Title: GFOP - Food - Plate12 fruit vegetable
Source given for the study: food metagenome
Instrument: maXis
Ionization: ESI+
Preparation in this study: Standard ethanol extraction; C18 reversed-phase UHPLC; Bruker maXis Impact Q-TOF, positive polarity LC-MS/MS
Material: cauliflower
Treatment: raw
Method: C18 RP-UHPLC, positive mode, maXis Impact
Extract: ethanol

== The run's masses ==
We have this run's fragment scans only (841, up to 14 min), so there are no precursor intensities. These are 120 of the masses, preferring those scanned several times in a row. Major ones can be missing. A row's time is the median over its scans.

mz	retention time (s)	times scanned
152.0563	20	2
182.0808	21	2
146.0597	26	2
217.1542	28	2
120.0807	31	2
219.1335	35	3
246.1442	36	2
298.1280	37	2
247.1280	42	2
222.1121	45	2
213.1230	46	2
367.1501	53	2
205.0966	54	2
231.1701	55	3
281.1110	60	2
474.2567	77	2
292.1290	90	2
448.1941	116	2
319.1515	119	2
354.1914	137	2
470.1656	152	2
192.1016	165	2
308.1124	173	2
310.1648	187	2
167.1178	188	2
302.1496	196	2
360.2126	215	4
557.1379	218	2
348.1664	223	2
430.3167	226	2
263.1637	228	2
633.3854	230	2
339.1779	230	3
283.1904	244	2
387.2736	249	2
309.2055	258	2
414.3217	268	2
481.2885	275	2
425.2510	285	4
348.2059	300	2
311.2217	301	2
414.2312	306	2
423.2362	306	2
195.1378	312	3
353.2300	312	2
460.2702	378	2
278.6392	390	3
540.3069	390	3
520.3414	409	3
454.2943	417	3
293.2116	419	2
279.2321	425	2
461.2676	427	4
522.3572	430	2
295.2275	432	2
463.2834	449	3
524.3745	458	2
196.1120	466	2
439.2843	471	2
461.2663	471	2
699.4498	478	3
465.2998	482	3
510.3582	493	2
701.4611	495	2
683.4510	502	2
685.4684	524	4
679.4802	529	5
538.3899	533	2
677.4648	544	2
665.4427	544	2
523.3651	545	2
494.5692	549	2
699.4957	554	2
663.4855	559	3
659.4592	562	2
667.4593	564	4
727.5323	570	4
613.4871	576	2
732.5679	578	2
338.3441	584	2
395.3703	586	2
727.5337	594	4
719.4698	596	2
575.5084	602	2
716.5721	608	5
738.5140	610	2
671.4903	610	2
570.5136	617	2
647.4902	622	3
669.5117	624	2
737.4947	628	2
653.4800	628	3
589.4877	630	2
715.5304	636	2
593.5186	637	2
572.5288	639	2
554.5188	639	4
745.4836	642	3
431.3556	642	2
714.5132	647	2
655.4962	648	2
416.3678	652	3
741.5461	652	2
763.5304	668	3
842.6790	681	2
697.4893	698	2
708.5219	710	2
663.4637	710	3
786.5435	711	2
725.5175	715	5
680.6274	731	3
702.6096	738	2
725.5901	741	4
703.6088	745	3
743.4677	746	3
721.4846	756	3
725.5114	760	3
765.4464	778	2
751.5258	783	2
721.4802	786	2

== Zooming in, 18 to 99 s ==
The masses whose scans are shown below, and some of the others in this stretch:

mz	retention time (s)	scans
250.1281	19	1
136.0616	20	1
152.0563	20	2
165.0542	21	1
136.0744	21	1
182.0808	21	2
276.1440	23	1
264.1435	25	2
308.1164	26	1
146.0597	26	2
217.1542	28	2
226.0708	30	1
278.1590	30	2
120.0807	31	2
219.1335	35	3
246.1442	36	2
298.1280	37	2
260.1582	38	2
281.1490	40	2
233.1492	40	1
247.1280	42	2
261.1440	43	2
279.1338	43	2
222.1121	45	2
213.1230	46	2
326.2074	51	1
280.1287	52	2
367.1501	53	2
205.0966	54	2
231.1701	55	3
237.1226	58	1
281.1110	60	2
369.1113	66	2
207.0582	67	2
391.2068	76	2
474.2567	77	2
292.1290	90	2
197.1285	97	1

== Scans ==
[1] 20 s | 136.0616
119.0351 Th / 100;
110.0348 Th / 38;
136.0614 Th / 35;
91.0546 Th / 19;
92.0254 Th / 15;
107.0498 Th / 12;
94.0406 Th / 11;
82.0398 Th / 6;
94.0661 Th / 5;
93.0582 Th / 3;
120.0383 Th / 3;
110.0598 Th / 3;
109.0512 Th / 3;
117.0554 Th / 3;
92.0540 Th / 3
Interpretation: Best ion formula, uncertain: C5H6N5+. This spectrum alone may not be enough to confirm it. Confidence 0.74.
Fragment ions: 82.0398 = C3H4N3+ | 92.0254 = C4H2N3+ | 94.0406 = C4H4N3+ | 119.0351 = C5H3N4+ | 136.0614 = C5H6N5+ precursor

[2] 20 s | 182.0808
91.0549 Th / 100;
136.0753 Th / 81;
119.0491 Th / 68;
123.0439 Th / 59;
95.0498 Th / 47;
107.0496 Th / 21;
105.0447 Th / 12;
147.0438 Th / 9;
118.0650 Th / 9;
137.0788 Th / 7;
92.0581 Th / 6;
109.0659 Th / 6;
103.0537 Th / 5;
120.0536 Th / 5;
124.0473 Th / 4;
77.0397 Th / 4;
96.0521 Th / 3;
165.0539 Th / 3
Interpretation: C9H11NO3, seen as [M+H]+. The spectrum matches Tyrosine, c1(CC(N)C(=O)O)ccc(O)cc1 (MSI level 2).
Fragment ions: 77.0397 = C6H5+ phenyl | 91.0549 = C7H7+ benzyl/tropylium | 95.0498 = C6H7O+ (piece *c1ccc(O)cc1) | 103.0537 = C8H7+ | 107.0496 = C7H7O+ hydroxybenzyl | 109.0659 = C7H9O+ (piece *Cc1ccc(O)cc1) | 118.0650 = C8H8N+ | 119.0491 = C8H7O+ | 123.0439 = C7H7O2+ | 136.0753 = C8H10NO+ tyrosine immonium | 147.0438 = C9H7O2+ | 165.0539 = C9H9O3+

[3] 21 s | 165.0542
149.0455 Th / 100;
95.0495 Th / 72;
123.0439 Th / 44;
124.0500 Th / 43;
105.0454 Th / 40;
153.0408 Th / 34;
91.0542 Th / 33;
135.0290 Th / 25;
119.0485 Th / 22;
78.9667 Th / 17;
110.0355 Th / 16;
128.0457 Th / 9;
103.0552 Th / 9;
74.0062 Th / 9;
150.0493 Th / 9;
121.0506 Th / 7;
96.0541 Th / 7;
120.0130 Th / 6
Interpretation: Elutes with scan 2, and the two masses fit one molecule, C9H11NO3, as [M+H]+ there and [M+H-NH3]+ here. The ion is then C9H9O3+.

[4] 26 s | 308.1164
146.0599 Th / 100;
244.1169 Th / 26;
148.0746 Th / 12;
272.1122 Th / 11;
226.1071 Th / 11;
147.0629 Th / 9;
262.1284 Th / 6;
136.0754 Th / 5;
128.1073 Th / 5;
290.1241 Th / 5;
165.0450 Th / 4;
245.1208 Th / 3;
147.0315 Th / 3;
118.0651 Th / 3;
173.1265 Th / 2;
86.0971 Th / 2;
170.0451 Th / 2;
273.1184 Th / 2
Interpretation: Tentative formulas, best first: C12H22NO6S+, score 0.31.

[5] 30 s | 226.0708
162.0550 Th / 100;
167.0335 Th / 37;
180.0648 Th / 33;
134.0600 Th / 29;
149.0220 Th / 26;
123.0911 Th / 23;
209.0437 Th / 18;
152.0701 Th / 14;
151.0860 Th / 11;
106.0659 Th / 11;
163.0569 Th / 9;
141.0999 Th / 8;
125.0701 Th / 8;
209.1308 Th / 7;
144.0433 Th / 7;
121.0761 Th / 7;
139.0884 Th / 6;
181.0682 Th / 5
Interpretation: Likely formula C10H11NO5 ([M+H]+, ion C10H12NO5+). Confidence 0.73.
Fragment ions: 106.0659 = C7H8N+ | 134.0600 = C8H8NO+ | 144.0433 = C9H6NO+ | 152.0701 = C8H10NO2+ | 162.0550 = C9H8NO2+ | 167.0335 = C8H7O4+ | 180.0648 = C9H10NO3+ | 209.0437 = C10H9O5+

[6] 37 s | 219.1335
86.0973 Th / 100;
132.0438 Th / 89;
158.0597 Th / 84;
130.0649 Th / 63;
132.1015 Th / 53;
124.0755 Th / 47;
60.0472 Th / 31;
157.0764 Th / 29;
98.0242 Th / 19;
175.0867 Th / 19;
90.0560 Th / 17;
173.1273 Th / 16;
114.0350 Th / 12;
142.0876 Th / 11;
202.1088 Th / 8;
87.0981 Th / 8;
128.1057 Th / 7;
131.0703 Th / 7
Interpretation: [M+H]+ of C9H18N2O4; a weak lead is Serylleucine, CC(C)CC(NC(=O)C(N)CO)C(=O)O or something close to it. Confidence 0.56.
Fragment ions: 86.0973 = C5H12N+ | 90.0560 = C3H8NO2+ | 98.0242 = C4H4NO2+ | 124.0755 = C7H10NO+ | 130.0649 = C9H8N+ | 132.1015 = C6H14NO2+ | 142.0876 = C7H12NO2+ | 173.1273 = C8H17N2O2+ | 202.1088 = C9H16NO4+
Chance of each structure for C9H18N2O4 [M+H]+: Serylleucine, CC(C)CC(NC(=O)C(N)CO)C(=O)O: 0.16 | Ser-Ile, CCC(C)C(NC(=O)C(N)CO)C(=O)O: 0.04 | not listed: 0.80

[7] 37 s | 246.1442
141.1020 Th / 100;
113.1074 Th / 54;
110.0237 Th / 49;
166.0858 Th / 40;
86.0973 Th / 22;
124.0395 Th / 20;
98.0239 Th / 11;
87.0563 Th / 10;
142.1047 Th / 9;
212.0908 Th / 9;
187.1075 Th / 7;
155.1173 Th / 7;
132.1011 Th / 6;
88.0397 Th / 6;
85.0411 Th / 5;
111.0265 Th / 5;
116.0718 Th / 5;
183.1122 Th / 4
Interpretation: [M+H]+ of C10H19N3O4; a weak lead is Asn-Leu, CC(C)CC(NC(=O)C(N)CC(N)=O)C(=O)O or something close to it. Confidence 0.64. Likely class: Carboxylic acids and derivatives.
Fragment ions: 86.0973 = C5H12N+ | 87.0563 = C3H7N2O+ | 88.0397 = C3H6NO2+ | 98.0239 = C4H4NO2+ | 110.0237 = C5H4NO2+ | 113.1074 = C6H13N2+ | 116.0718 = C5H10NO2+ | 124.0395 = C6H6NO2+ | 132.1011 = C6H14NO2+ | 141.1020 = C7H13N2O+ | 155.1173 = C8H15N2O+ | 166.0858 = C9H12NO2+ | 187.1075 = C8H15N2O3+

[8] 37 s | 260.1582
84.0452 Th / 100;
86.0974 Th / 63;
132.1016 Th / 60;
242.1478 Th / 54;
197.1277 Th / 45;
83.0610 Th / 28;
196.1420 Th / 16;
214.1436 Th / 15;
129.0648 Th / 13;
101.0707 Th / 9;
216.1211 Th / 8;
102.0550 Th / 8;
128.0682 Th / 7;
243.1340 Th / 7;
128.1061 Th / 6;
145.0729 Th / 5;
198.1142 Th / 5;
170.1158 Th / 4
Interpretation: [M+H]+ of C11H21N3O4; a weak lead is Gln-Leu, CC(C)CC(NC(=O)C(N)CCC(N)=O)C(=O)O or something close to it. Confidence 0.54.
Fragment ions: 83.0610 = C4H7N2+ | 84.0452 = C4H6NO+ | 86.0974 = C5H12N+ | 101.0707 = C4H9N2O+ | 102.0550 = C4H8NO2+ | 128.1061 = C7H14NO+ | 129.0648 = C5H9N2O2+ | 132.1016 = C6H14NO2+ | 197.1277 = C10H17N2O2+ | 198.1142 = C10H16NO3+ | 243.1340 = C11H19N2O4+

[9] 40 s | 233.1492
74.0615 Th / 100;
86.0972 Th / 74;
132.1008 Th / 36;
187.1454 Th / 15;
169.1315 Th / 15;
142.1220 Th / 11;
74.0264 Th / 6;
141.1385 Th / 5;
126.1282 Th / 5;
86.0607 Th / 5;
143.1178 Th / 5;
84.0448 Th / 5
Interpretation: [M+H]+ of C10H20N2O4. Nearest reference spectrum Threonylleucine, CC(C)CC(NC(=O)C(N)C(C)O)C(=O)O; the fit is partial, so an isomer is as likely.
Fragment ions: 74.0615 = C3H8NO+ | 84.0448 = C4H6NO+ | 86.0972 = C5H12N+ | 132.1008 = C6H14NO2+ | 142.1220 = C8H16NO+ | 143.1178 = C7H15N2O+ | 187.1454 = C9H19N2O2+

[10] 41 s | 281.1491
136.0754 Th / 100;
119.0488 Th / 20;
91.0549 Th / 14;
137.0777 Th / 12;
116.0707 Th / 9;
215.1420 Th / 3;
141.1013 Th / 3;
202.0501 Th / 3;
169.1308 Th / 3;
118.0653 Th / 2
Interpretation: Tentative: Tyrosyl-Valine (C14H20N2O4, [M+H]+), CC(C)C(NC(=O)C(N)Cc1ccc(O)cc1)C(=O)O, or a close isomer.
Fragment ions: 91.0549 = C7H7+ | 116.0707 = C5H10NO2+ | 119.0488 = C8H7O+ | 136.0754 = C8H10NO+

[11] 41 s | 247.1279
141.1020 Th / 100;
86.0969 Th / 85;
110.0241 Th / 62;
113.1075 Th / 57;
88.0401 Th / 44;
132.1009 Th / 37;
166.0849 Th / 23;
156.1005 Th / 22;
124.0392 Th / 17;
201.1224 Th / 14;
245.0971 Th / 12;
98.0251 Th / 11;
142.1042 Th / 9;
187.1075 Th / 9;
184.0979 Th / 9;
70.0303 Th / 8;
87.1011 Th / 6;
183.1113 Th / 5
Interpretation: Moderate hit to aspartylleucine, CC(C)CC(NC(=O)C(N)CC(=O)O)C(=O)O; C10H18N2O5 as [M+H]+. The formula is firmer than the structure.
Fragment ions: 86.0969 = C5H12N+ | 88.0401 = C3H6NO2+ | 98.0251 = C4H4NO2+ | 110.0241 = C5H4NO2+ | 113.1075 = C6H13N2+ | 124.0392 = C6H6NO2+ | 132.1009 = C6H14NO2+ | 141.1020 = C7H13N2O+ | 184.0979 = C9H14NO3+ | 187.1075 = C8H15N2O3+ | 201.1224 = C9H17N2O3+

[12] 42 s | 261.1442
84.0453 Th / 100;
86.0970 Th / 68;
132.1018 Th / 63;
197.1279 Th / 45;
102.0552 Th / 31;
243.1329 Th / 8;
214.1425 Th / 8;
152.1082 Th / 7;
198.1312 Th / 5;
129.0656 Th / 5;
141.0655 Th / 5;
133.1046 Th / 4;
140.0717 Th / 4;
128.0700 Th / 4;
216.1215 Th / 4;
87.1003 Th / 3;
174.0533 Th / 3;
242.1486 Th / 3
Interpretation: Likely formula C11H20N2O5 ([M+H]+, ion C11H21N2O5+). Confidence 0.99. Likely class: Carboxylic acids and derivatives.
Fragment ions: 84.0453 = C4H6NO+ | 86.0970 = C5H12N+ | 102.0552 = C4H8NO2+ | 129.0656 = C5H9N2O2+ | 132.1018 = C6H14NO2+ | 140.0717 = C7H10NO2+ | 141.0655 = C6H9N2O2+ | 152.1082 = C9H14NO+ | 197.1279 = C10H17N2O2+ | 243.1329 = C11H19N2O4+
Chance of each structure for C11H20N2O5 [M+H]+: Glu-Leu, CC(C)CC(NC(=O)C(N)CCC(=O)O)C(=O)O: 0.50 | glutamylisoleucine, CCC(C)C(NC(=O)C(N)CCC(=O)O)C(=O)O: 0.04 | not listed: 0.46

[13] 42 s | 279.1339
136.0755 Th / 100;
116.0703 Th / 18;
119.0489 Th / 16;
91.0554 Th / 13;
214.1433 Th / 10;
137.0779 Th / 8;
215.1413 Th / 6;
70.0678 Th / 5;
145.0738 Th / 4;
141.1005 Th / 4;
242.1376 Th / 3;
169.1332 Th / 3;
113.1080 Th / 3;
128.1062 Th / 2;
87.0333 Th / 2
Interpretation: Tentative: tyrosyl-proline (C14H18N2O4, [M+H]+), NC(Cc1ccc(O)cc1)C(=O)N1CCCC1C(=O)O, or a close isomer.
Fragment ions: 91.0554 = C7H7+ | 116.0703 = C5H10NO2+ | 119.0489 = C8H7O+ | 136.0755 = C8H10NO+

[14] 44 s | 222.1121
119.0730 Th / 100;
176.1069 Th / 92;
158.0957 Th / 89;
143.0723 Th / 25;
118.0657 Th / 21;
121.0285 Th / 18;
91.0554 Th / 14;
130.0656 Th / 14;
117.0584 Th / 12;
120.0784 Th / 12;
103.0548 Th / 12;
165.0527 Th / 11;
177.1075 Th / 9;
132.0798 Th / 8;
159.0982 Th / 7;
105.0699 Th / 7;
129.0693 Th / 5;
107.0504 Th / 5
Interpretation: [M+H]+ of C12H15NO3; best candidate, uncertain: 2-(2-oxopropylamino)-3-phenylpropanoic acid, CC(=O)CNC(Cc1ccccc1)C(=O)O. Confidence 0.63. Likely class: Carboxylic acids and derivatives.
Fragment ions: 91.0554 = C7H7+ | 103.0548 = C8H7+ | 105.0699 = C8H9+ | 107.0504 = C7H7O+ | 118.0657 = C8H8N+ | 121.0285 = C7H5O2+ | 129.0693 = C10H9+ | 130.0656 = C9H8N+ | 132.0798 = C9H10N+ | 158.0957 = C11H12N+ | 176.1069 = C11H14NO+
Chance of each structure for C12H15NO3 [M+H]+: 2-(2-oxopropylamino)-3-phenylpropanoic acid, CC(=O)CNC(Cc1ccccc1)C(=O)O: 0.63 | not listed: 0.37

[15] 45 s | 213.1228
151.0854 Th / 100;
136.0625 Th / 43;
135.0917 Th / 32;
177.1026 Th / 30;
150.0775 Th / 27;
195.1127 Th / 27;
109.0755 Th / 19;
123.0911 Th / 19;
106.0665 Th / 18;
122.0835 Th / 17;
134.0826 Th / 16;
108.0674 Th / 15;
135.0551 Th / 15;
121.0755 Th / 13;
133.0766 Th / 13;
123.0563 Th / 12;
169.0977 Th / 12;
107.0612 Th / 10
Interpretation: Likely formula C10H16N2O3 ([M+H]+, ion C10H17N2O3+). Confidence 0.86.
Fragment ions: 106.0665 = C7H8N+ | 107.0612 = C6H7N2+ | 109.0755 = C6H9N2+ | 121.0755 = C7H9N2+ | 123.0563 = C6H7N2O+ | 123.0911 = C7H11N2+ | 133.0766 = C8H9N2+ | 134.0826 = C5H12NO3+ | 135.0551 = C7H7N2O+ | 135.0917 = C8H11N2+ | 151.0854 = C8H11N2O+ | 169.0977 = C8H13N2O2+ | 177.1026 = C10H13N2O+ | 195.1127 = C10H15N2O2+

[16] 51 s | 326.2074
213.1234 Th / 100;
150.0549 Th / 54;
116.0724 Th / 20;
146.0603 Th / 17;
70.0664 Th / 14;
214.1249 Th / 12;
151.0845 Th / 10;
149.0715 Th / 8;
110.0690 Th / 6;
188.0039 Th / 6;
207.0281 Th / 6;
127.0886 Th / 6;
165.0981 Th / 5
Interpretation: Likely formula C16H27N3O4 ([M+H]+, ion C16H28N3O4+). Confidence 0.76.
Fragment ions: 70.0664 = C4H8N+ | 146.0603 = C9H8NO+ | 149.0715 = C8H9N2O+ | 150.0549 = C8H8NO2+ | 213.1234 = C10H17N2O3+
Chance of each structure for C16H27N3O4 [M+H]+: Ile-Pro-Pro, CCC(C)C(N)C(=O)N1CCCC1C(=O)N1CCCC1C(=O)O: 0.39 | Leu-Pro-Pro, CC(C)CC(N)C(=O)N1CCCC1C(=O)N1CCCC1C(=O)O: 0.25 | not listed: 0.36

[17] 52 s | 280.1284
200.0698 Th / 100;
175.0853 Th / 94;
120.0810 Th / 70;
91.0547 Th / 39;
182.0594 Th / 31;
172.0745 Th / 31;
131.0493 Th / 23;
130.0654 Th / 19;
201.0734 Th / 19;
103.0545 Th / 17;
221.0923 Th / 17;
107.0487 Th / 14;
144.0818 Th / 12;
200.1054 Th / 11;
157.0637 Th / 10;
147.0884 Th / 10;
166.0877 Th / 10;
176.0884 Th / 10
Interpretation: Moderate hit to asparaginyl-phenylalanine, NC(=O)CC(N)C(=O)NC(Cc1ccccc1)C(=O)O; C13H17N3O4 as [M+H]+. The formula is firmer than the structure.
Fragment ions: 91.0547 = C7H7+ | 103.0545 = C8H7+ | 107.0487 = C7H7O+ | 120.0810 = C8H10N+ | 130.0654 = C9H8N+ | 131.0493 = C9H7O+ | 166.0877 = C9H12NO2+ | 172.0745 = C11H10NO+ | 182.0594 = C12H8NO+ | 200.0698 = C12H10NO2+ | 221.0923 = C11H13N2O3+

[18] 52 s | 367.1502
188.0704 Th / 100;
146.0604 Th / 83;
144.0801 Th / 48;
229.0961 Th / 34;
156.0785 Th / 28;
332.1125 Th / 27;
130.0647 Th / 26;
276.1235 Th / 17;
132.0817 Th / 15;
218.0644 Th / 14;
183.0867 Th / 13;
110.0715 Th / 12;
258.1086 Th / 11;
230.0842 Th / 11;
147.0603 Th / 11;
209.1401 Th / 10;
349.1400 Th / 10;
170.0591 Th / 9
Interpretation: C17H22N2O7, [M+H]+: 1-beta-D-Glucopyranosyl-L-tryptophan or an isomer (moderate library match). NC(Cc1cn(C2OC(CO)C(O)C(O)C2O)c2ccccc12)C(=O)O.
Fragment ions: 130.0647 = C9H8N+ | 132.0817 = C9H10N+ | 144.0801 = C10H10N+ | 146.0604 = C9H8NO+ | 170.0591 = C11H8NO+ | 183.0867 = C6H15O6+ | 188.0704 = C11H10NO2+ | 218.0644 = C8H12NO6+ | 229.0961 = C13H13N2O2+ | 276.1235 = C15H18NO4+ | 332.1125 = C17H18NO6+

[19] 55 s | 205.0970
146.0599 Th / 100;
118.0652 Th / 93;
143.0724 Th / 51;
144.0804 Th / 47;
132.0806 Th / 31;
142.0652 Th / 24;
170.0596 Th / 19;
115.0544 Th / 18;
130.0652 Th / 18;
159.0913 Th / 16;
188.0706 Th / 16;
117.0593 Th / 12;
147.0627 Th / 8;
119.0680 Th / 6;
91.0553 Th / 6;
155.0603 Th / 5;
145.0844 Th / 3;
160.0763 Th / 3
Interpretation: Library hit: Tryptophan; C11H12N2O2; [M+H]+; NC(Cc1c[nH]c2ccccc12)C(=O)O.
Fragment ions: 91.0553 = C7H7+ | 115.0544 = C9H7+ | 118.0652 = C8H8N+ (piece *c1c[nH]c2ccccc12) | 130.0652 = C9H8N+ indolylmethyl (quinolinium) | 132.0806 = C9H10N+ (piece *Cc1c[nH]c2ccccc12) | 142.0652 = C10H8N+ | 144.0804 = C10H10N+ | 146.0599 = C9H8NO+ | 159.0913 = C10H11N2+ tryptophan immonium | 170.0596 = C11H8NO+ | 188.0706 = C11H10NO2+

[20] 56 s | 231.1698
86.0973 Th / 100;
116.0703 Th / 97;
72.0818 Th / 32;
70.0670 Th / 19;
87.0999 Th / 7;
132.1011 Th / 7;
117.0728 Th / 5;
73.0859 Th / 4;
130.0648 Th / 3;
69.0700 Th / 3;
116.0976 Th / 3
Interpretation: Ion formula C11H23N2O3+; adduct and structure open. Confidence 1.00.
Fragment ions: 72.0818 = C4H10N+ | 86.0973 = C5H12N+ | 116.0703 = C5H10NO2+ | 132.1011 = C6H14NO2+

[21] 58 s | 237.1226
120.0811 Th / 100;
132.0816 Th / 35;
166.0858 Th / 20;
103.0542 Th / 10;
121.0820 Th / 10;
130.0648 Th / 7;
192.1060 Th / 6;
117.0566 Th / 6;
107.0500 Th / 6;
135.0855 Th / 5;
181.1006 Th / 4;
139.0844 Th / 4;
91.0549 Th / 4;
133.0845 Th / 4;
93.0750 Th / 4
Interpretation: Likely formula C12H16N2O3 ([M+H]+, ion C12H17N2O3+). Confidence 0.97.
Fragment ions: 103.0542 = C8H7+ | 107.0500 = C7H7O+ | 120.0811 = C8H10N+ | 130.0648 = C9H8N+ | 132.0816 = C9H10N+ | 166.0858 = C9H12NO2+

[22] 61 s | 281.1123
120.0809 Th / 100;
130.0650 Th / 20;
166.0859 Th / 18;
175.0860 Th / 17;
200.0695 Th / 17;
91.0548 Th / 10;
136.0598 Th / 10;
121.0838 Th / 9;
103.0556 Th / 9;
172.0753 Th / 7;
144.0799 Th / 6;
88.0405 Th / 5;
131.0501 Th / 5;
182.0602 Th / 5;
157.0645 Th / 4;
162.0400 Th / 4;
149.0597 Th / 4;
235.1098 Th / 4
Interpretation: C13H16N2O5, [M+H]+: Asp-Phe or an isomer (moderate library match). NC(CC(=O)O)C(O)=NC(Cc1ccccc1)C(=O)O.
Fragment ions: 88.0405 = C3H6NO2+ | 91.0548 = C7H7+ | 103.0556 = C8H7+ | 120.0809 = C8H10N+ | 130.0650 = C9H8N+ | 131.0501 = C9H7O+ | 144.0799 = C10H10N+ | 149.0597 = C9H9O2+ | 157.0645 = C11H9O+ | 166.0859 = C9H12NO2+ | 172.0753 = C11H10NO+ | 175.0860 = C10H11N2O+ | 182.0602 = C12H8NO+ | 200.0695 = C12H10NO2+ | 235.1098 = C12H15N2O3+

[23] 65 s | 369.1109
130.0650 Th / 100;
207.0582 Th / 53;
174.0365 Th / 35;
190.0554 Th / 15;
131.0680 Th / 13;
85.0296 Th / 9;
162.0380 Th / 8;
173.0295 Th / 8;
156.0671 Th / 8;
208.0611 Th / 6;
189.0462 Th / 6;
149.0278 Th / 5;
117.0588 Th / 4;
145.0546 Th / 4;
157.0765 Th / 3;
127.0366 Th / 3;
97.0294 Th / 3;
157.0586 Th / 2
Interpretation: [M+H]+ of C16H20N2O6S, probably 3-Indolylmethyldesulfoglucosinolate, OCC1OC(SC(Cc2c[nH]c3ccccc23)=NO)C(O)C(O)C1O. Confidence 0.77.
Fragment ions: 85.0296 = C4H5O2+ | 130.0650 = C9H8N+ indolylmethyl (quinolinium) | 149.0278 = C5H9O3S+ | 156.0671 = C7H10NO3+ | 162.0380 = C9H8NS+ | 174.0365 = C10H8NS+ | 207.0582 = C10H11N2OS+ (piece *SC(Cc1c[nH]c2ccccc12)=NO)
Chance of each structure for C16H20N2O6S [M+H]+: 3-Indolylmethyldesulfoglucosinolate, OCC1OC(SC(Cc2c[nH]c3ccccc23)=NO)C(O)C(O)C1O: 0.77 | not listed: 0.23

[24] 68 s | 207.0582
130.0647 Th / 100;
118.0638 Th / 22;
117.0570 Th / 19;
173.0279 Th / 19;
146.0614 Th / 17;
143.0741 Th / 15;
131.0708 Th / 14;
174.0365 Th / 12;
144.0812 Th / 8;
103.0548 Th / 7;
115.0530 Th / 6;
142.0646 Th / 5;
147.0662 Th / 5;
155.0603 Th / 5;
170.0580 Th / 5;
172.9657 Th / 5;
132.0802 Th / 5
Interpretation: Ion formula C10H11N2OS+; adduct and structure open. Confidence 0.93.
Fragment ions: 103.0548 = C8H7+ | 115.0530 = C9H7+ | 130.0647 = C9H8N+ | 132.0802 = C9H10N+ | 142.0646 = C10H8N+ | 144.0812 = C10H10N+ | 146.0614 = C9H8NO+ | 155.0603 = C10H7N2+

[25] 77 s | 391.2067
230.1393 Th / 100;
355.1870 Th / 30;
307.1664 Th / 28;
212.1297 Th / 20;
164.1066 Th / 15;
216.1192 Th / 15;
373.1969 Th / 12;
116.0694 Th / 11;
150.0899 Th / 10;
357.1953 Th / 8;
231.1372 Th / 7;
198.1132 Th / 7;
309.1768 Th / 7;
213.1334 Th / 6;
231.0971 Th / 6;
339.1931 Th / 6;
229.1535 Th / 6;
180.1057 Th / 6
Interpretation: Likely formula C17H30N2O8 ([M+H]+, ion C17H31N2O8+). Confidence 0.90.
Fragment ions: 164.1066 = C10H14NO+ | 198.1132 = C10H16NO3+ | 212.1297 = C11H18NO3+ | 229.1535 = C11H21N2O3+ | 230.1393 = C11H20NO4+ | 231.0971 = C9H15N2O5+ | 231.1372 = C15H19O2+ | 307.1664 = C16H23N2O4+ | 355.1870 = C17H27N2O6+ | 373.1969 = C17H29N2O7+
Chance of each structure for C17H30N2O8 [M+H]+: CC(C)CC(NCC(=O)C(O)C(O)C(O)CO)C(=O)N1CCCC1C(=O)O (in silico): 0.17 | CCC(C)C(NCC(=O)C(O)C(O)C(O)CO)C(=O)N1CCCC1C(=O)O (in silico): 0.03 | not listed: 0.80

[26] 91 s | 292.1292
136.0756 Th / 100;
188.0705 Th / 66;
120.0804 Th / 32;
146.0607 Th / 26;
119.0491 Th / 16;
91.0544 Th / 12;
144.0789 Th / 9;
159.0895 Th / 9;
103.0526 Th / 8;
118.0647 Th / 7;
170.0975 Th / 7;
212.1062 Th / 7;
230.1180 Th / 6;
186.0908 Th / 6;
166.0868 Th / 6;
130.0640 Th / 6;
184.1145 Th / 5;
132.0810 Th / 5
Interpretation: Ion formula C14H18N3O4+; adduct and structure open. Confidence 0.99.
Fragment ions: 91.0544 = C7H7+ | 118.0647 = C8H8N+ | 119.0491 = C8H7O+ | 120.0804 = C8H10N+ | 130.0640 = C9H8N+ | 132.0810 = C9H10N+ | 136.0756 = C8H10NO+ | 146.0607 = C9H8NO+ | 166.0868 = C9H12NO2+ | 170.0975 = C12H12N+ | 186.0908 = C12H12NO+ | 188.0705 = C11H10NO2+

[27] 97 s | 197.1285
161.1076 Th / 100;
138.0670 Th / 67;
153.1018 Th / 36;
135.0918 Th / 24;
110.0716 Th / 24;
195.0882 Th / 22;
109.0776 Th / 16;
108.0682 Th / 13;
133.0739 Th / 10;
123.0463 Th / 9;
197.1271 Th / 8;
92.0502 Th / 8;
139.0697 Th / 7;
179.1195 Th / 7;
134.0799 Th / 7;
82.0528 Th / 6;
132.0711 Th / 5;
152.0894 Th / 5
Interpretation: Ion formula C10H17N2O2+; adduct and structure open. Confidence 0.98.
Fragment ions: 92.0502 = C6H6N+ | 135.0918 = C8H11N2+ | 153.1018 = C8H13N2O+ | 161.1076 = C10H13N2+ | 179.1195 = C10H15N2O+ | 197.1271 = C10H17N2O2+ precursor

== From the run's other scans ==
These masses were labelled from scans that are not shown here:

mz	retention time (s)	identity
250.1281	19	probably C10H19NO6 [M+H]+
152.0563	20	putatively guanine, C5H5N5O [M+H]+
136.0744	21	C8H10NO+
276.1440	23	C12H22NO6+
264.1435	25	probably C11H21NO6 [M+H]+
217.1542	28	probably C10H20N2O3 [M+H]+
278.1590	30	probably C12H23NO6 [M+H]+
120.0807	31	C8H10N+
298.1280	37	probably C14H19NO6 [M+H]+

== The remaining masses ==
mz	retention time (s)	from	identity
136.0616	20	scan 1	tentatively C5H6N5+
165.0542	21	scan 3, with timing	probably [M+H-NH3]+ of the molecule that gives 182.0808 (putatively Tyrosine)
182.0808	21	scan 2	putatively Tyrosine, C9H11NO3 [M+H]+
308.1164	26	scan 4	not assigned
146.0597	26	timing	probably [M+H-2H2O]+ of the molecule that gives 182.0808 (putatively Tyrosine)
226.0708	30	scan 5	probably C10H11NO5 [M+H]+
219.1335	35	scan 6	tentatively Serylleucine or an isomer, C9H18N2O4 [M+H]+
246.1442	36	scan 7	tentatively Asn-Leu or an isomer, C10H19N3O4 [M+H]+
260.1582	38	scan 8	tentatively Gln-Leu or an isomer, C11H21N3O4 [M+H]+
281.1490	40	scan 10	tentatively Tyrosyl-Valine or an isomer, C14H20N2O4 [M+H]+
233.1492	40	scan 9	tentatively Threonylleucine or an isomer, C10H20N2O4 [M+H]+
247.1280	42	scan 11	tentatively aspartylleucine or an isomer, C10H18N2O5 [M+H]+
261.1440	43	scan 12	probably C11H20N2O5 [M+H]+
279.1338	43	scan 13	tentatively tyrosyl-proline or an isomer, C14H18N2O4 [M+H]+
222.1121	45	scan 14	tentatively 2-(2-oxopropylamino)-3-phenylpropanoic acid, C12H15NO3 [M+H]+
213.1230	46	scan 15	probably C10H16N2O3 [M+H]+
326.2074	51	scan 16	probably C16H27N3O4 [M+H]+
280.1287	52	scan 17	tentatively asparaginyl-phenylalanine or an isomer, C13H17N3O4 [M+H]+
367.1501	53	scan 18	tentatively 1-beta-D-Glucopyranosyl-L-tryptophan or an isomer, C17H22N2O7 [M+H]+
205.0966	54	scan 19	putatively Tryptophan, C11H12N2O2 [M+H]+
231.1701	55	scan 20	C11H23N2O3+
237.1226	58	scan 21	probably C12H16N2O3 [M+H]+
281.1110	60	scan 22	tentatively Asp-Phe or an isomer, C13H16N2O5 [M+H]+
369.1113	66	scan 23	likely 3-Indolylmethyldesulfoglucosinolate, C16H20N2O6S [M+H]+
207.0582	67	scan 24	C10H11N2OS+
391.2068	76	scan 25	probably C17H30N2O8 [M+H]+
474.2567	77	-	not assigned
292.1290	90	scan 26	C14H18N3O4+
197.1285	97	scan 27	C10H17N2O2+

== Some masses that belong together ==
- At 21 s, 3 masses probably come from one molecule, putatively Tyrosine (C9H11NO3): 182.0808 [M+H]+, 146.0597 [M+H-2H2O]+ and 165.0542 [M+H-NH3]+.